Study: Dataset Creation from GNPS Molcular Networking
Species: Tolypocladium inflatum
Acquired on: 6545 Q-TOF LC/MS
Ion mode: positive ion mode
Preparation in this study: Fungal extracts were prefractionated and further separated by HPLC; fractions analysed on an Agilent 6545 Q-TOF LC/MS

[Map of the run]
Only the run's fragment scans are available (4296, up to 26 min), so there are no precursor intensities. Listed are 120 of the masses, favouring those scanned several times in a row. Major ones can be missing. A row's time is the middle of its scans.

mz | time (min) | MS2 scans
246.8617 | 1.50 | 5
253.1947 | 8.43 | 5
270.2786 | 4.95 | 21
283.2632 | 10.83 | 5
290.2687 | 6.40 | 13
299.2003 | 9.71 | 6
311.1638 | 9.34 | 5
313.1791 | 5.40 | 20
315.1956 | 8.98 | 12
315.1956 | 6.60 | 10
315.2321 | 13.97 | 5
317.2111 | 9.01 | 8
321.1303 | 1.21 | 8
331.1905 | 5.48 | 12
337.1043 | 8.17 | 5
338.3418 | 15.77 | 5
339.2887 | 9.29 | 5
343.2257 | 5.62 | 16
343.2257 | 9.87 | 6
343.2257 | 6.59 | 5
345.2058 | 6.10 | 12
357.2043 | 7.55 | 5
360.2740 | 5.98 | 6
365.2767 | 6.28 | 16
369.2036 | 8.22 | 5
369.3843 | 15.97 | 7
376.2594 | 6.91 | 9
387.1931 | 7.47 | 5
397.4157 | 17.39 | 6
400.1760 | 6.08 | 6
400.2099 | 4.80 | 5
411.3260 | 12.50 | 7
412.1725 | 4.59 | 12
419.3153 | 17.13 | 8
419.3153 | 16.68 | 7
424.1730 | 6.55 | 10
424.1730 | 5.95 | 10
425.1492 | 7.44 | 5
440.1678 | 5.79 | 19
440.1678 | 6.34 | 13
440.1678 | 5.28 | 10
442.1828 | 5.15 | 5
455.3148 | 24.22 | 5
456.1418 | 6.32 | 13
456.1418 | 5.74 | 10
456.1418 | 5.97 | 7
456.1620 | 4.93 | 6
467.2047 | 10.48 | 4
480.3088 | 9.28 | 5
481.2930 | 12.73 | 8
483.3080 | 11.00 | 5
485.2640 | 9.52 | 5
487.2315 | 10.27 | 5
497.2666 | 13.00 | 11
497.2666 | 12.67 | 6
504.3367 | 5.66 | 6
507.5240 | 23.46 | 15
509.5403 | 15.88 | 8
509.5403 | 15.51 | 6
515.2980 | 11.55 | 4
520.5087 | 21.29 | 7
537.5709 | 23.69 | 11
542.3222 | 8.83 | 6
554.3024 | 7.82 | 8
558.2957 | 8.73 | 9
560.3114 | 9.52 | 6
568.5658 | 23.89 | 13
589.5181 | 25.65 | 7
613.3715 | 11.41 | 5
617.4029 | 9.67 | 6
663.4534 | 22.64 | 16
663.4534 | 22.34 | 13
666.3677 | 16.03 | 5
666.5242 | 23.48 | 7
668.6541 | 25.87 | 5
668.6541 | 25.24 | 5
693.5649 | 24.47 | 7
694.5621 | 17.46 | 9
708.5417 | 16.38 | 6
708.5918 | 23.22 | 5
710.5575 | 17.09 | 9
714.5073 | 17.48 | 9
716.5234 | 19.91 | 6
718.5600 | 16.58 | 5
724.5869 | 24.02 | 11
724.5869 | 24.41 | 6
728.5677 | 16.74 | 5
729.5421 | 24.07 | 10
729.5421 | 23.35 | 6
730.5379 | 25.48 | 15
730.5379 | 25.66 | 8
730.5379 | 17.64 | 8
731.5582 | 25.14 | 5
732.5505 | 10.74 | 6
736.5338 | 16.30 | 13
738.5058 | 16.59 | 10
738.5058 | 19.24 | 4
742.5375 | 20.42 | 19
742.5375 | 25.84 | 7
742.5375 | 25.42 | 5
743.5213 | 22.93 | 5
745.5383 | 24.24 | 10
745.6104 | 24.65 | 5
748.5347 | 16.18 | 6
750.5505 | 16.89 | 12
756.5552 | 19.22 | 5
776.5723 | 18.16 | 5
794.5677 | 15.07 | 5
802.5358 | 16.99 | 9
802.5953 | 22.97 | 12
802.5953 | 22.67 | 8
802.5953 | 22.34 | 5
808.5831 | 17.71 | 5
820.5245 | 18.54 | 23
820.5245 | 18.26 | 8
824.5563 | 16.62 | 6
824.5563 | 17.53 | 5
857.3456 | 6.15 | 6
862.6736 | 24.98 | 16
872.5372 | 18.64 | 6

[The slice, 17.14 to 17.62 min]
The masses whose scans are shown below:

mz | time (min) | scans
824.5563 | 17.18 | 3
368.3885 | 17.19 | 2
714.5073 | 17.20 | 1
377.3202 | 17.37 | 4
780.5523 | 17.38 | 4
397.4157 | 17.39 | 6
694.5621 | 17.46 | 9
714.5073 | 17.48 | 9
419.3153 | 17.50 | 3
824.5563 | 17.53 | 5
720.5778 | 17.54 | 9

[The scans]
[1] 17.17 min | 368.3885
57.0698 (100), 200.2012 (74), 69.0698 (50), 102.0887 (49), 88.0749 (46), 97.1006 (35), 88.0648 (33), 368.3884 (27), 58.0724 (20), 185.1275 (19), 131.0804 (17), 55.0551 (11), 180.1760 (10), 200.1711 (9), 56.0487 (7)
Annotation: Tentatively N-dodecyldodecanamide, CCCCCCCCCCCCNC(=O)CCCCCCCCCCC or a related isomer (C24H49NO, [M+H]+). Class: Fatty Acyls.
Peak assignments:
  368.3884: C24H50NO+ (precursor)
  200.2012: C12H26NO+
  97.1006: C7H13+
  88.0749: C4H10NO+
  69.0698: C5H9+
  57.0698: C4H9+
  56.0487: C3H6N+
  55.0551: C4H7+

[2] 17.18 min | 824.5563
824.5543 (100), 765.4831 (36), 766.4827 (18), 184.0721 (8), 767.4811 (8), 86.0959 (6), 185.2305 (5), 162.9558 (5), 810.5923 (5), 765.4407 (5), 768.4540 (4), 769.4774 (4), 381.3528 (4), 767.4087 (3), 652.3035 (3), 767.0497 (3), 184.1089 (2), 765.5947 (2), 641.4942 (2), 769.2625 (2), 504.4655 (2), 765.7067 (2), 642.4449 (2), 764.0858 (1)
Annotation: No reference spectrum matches. No confident formula. Losses from the precursor: C3H9N to 765.4831. Fragments with one fitting formula: 86.0959 C5H12N+.

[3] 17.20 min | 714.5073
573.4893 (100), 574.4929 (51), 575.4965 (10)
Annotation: [M+H]+ of PE 34:3, C39H72NO8P (rule-based lipid annotation). Sum composition; the individual chains are not resolved.
Peak assignments:
  573.4893: C37H65O4+

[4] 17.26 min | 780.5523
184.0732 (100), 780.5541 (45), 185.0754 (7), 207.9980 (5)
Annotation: Fragments are those of a phosphatidylcholine. Mass fits PC 36:5, C44H78NO8P, as [M+H]+. Sum composition; the individual chains are not resolved.
Peak assignments:
  780.5541: C44H79NO8P+ (precursor)
  184.0732: C5H15NO4P+

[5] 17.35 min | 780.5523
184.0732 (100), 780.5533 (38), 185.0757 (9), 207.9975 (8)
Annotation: Fragments are those of a phosphatidylcholine. Mass fits PC 36:5, C44H78NO8P, as [M+H]+.
Peak assignments:
  780.5533: C44H79NO8P+ (precursor)
  184.0732: C5H15NO4P+

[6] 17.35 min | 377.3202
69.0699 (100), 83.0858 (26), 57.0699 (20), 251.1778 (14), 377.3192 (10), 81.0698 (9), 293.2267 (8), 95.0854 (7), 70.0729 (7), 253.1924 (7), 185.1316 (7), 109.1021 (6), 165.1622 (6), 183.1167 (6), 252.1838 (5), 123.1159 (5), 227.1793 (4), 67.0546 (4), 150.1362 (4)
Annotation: The ion is C28H41+. Class: Steroids and steroid derivatives.
Peak assignments:
  377.3192: C28H41+ (precursor)
  293.2267: C22H29+
  227.1793: C17H23+
  185.1316: C14H17+
  183.1167: C14H15+
  123.1159: C9H15+
  109.1021: C8H13+
  95.0854: C7H11+
  83.0858: C6H11+
  81.0698: C6H9+
  69.0699: C5H9+
  67.0546: C5H7+
  57.0699: C4H9+

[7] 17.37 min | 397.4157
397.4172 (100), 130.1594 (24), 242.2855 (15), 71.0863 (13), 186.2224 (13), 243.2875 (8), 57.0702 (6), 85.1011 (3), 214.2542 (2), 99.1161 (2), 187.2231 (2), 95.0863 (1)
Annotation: Likely formula C25H52N2O ([M+H]+, ion C25H53N2O+). Class: Organic carbonic acids and derivatives.
Structure candidates for C25H52N2O [M+H]+, most likely first:
  CCCCCCCCCCCCCCCCNC(=O)NCCCCCCCC (in silico), p=21%
  1,1,3-tris(2-ethylhexyl)urea, CCCCC(CC)CNC(=O)N(CC(CC)CCCC)CC(CC)CCCC, p=4%
  none of these, p=75%
Peak assignments:
  397.4172: C25H53N2O+ (precursor)
  186.2224: C12H28N+
  130.1594: C8H20N+
  99.1161: C7H15+
  95.0863: C7H11+
  85.1011: C6H13+
  71.0863: C5H11+
  57.0702: C4H9+

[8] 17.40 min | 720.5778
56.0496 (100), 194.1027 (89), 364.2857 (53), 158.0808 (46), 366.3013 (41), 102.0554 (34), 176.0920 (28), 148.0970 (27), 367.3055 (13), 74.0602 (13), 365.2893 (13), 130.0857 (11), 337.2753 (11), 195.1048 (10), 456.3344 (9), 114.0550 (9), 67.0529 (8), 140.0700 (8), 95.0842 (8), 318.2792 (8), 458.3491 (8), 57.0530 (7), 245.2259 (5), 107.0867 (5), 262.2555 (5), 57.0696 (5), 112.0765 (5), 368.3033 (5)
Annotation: Tentative composition C43H78NO7+.
Peak assignments:
  458.3491: C25H48NO6+
  366.3013: C22H40NO3+
  364.2857: C22H38NO3+
  337.2753: C24H35N+•
  318.2792: C21H36NO+
  245.2259: C18H29+
  194.1027: C7H16NO5+
  176.0920: C7H14NO4+
  158.0808: C7H12NO3+
  148.0970: C6H14NO3+
  140.0700: C7H10NO2+
  130.0857: C6H12NO2+
  114.0550: C5H8NO2+
  112.0765: C6H10NO+
  102.0554: C4H8NO2+
  74.0602: C3H8NO+
  57.0696: C4H9+
  56.0496: C3H6N+

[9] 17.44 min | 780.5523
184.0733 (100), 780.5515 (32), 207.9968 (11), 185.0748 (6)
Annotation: Fragments are those of a phosphatidylcholine. Mass fits PC 36:5, C44H78NO8P, as [M+H]+.
Peak assignments:
  780.5515: C44H79NO8P+ (precursor)
  184.0733: C5H15NO4P+

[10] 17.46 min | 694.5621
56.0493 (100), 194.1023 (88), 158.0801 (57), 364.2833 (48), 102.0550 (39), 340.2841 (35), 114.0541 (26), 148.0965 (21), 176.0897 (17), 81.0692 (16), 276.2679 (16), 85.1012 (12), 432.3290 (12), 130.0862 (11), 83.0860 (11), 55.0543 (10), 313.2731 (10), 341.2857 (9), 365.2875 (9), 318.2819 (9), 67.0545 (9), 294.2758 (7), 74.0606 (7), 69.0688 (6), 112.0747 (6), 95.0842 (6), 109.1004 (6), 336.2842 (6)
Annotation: Tentative composition C41H76NO7+. A better scan would help confirm this.
Peak assignments:
  364.2833: C22H38NO3+
  340.2841: C20H38NO3+
  313.2731: C19H37O3+
  276.2679: C19H34N+
  194.1023: C7H16NO5+
  148.0965: C6H14NO3+
  130.0862: C6H12NO2+
  114.0541: C5H8NO2+
  109.1004: C8H13+
  102.0550: C4H8NO2+
  85.1012: C6H13+
  83.0860: C6H11+
  81.0692: C6H9+
  74.0606: C3H8NO+
  67.0545: C5H7+
  56.0493: C3H6N+
  55.0543: C4H7+

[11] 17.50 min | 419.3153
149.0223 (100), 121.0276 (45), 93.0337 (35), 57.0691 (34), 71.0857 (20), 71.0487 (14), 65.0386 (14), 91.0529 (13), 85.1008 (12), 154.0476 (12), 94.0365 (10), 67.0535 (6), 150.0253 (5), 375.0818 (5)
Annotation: Tentatively Diisononyl phthalate, CC(C)CCCCCCOC(=O)c1ccccc1C(=O)OCCCCCCC(C)C or a related isomer (C26H42O4, [M+H]+). Class: Benzene and substituted derivatives.
Peak assignments:
  149.0223: C8H5O3+
  121.0276: C7H5O2+
  93.0337: C6H5O+
  85.1008: C6H13+
  71.0857: C5H11+
  71.0487: C4H7O+
  67.0535: C5H7+
  65.0386: C5H5+
  57.0691: C4H9+

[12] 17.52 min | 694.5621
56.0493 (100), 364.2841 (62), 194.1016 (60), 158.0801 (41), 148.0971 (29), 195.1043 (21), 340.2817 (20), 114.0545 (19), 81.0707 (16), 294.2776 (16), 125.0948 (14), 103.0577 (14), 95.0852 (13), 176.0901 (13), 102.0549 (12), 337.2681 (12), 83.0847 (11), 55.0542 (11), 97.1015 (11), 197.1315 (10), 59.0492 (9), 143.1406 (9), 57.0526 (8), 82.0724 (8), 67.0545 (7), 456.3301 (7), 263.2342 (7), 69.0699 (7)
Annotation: Tentative composition C41H76NO7+.
Peak assignments:
  364.2841: C22H38NO3+
  197.1315: C15H17+
  194.1016: C7H16NO5+
  97.1015: C7H13+
  95.0852: C7H11+
  83.0847: C6H11+
  81.0707: C6H9+
  69.0699: C5H9+
  67.0545: C5H7+
  59.0492: C3H7O+
  55.0542: C4H7+

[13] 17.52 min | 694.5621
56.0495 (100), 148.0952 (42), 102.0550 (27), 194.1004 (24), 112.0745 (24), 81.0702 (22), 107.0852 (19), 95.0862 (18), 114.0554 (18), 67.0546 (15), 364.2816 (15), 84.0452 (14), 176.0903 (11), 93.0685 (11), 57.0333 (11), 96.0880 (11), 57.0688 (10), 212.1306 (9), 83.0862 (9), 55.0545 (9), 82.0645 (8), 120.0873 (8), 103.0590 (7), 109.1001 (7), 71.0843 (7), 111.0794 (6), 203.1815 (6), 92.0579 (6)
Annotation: Tentative composition C41H76NO7+. A better scan would help confirm this.
Peak assignments:
  114.0554: C5H8NO2+
  107.0852: C8H11+
  102.0550: C4H8NO2+
  95.0862: C7H11+
  84.0452: C4H6NO+
  83.0862: C6H11+
  82.0645: C5H8N+
  81.0702: C6H9+
  67.0546: C5H7+
  57.0333: C3H5O+
  56.0495: C3H6N+
  55.0545: C4H7+

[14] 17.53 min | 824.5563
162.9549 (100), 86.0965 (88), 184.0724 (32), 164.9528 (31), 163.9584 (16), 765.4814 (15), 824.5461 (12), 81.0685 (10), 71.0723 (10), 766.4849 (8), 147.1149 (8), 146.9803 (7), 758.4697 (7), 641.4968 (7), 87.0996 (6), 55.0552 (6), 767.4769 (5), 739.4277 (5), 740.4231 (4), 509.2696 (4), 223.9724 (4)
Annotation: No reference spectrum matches. No confident formula. Losses from the precursor: C3H9N to 765.4814. Fragments with one fitting formula: 86.0965 C5H12N+.

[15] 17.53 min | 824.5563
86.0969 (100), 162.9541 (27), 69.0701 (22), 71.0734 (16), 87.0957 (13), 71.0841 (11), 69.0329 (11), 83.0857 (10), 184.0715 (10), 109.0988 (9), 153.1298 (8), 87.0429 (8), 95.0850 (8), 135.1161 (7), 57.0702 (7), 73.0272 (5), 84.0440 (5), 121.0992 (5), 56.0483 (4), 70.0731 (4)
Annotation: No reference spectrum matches. No confident formula. Fragments with one fitting formula: 95.0850 C7H11+, 86.0969 C5H12N+, 83.0857 C6H11+, 69.0701 C5H9+, 57.0702 C4H9+.

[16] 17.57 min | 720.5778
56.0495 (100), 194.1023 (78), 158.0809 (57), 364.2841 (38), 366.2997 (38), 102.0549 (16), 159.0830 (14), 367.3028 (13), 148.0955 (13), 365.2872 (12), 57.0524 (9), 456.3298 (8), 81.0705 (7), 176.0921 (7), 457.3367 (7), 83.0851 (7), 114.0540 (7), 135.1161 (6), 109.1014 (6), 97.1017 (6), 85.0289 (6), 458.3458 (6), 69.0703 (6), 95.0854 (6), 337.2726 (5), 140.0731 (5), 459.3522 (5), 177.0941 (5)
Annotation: Tentative composition C43H78NO7+.
Peak assignments:
  366.2997: C22H40NO3+
  364.2841: C22H38NO3+
  337.2726: C21H37O3+
  194.1023: C7H16NO5+
  176.0921: C7H14NO4+
  158.0809: C7H12NO3+
  135.1161: C10H15+
  114.0540: C5H8NO2+
  109.1014: C8H13+
  102.0549: C4H8NO2+
  97.1017: C7H13+
  95.0854: C7H11+
  85.0289: C4H5O2+
  83.0851: C6H11+
  81.0705: C6H9+
  69.0703: C5H9+
  56.0495: C3H6N+

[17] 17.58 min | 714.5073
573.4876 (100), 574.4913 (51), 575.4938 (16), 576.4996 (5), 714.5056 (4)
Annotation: Fragments are those of a phosphatidylethanolamine. Mass fits PE 34:3, C39H72NO8P, as [M+H]+.
Peak assignments:
  714.5056: C39H73NO8P+ (precursor)
  573.4876: C37H65O4+

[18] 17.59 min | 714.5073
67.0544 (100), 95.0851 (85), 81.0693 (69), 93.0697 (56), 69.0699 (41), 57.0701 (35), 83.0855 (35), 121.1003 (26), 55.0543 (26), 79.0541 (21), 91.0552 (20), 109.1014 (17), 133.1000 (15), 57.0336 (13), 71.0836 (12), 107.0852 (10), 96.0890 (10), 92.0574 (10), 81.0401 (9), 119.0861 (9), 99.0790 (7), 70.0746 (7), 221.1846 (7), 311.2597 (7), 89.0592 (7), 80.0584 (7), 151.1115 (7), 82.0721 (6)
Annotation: The ion is C39H73NO8P+. Class: Glycerophospholipids.
Peak assignments:
  151.1115: C10H15O+
  121.1003: C9H13+
  119.0861: C9H11+
  109.1014: C8H13+
  107.0852: C8H11+
  95.0851: C7H11+
  93.0697: C7H9+
  91.0552: C7H7+
  83.0855: C6H11+
  81.0693: C6H9+
  79.0541: C6H7+
  69.0699: C5H9+
  67.0544: C5H7+
  57.0701: C4H9+
  57.0336: C3H5O+
  55.0543: C4H7+

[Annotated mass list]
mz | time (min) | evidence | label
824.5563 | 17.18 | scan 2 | no label
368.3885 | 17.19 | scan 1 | tentatively N-dodecyldodecanamide or an isomer, C24H49NO [M+H]+, usually a lab contaminant
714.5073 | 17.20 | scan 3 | PE 34:3, C39H72NO8P [M+H]+
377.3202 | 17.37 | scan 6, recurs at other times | C28H41+ (perhaps background, or a peak's tail)
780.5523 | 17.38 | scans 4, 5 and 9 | PC 36:5, C44H78NO8P [M+H]+
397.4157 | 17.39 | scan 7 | probably C25H52N2O [M+H]+
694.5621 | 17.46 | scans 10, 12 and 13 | tentatively C41H76NO7+
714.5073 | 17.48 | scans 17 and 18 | PE 34:3, C39H72NO8P [M+H]+
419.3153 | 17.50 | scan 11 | tentatively Diisononyl phthalate or an isomer, C26H42O4 [M+H]+, usually a lab contaminant
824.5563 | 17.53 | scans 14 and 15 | no label
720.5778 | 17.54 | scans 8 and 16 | tentatively C43H78NO7+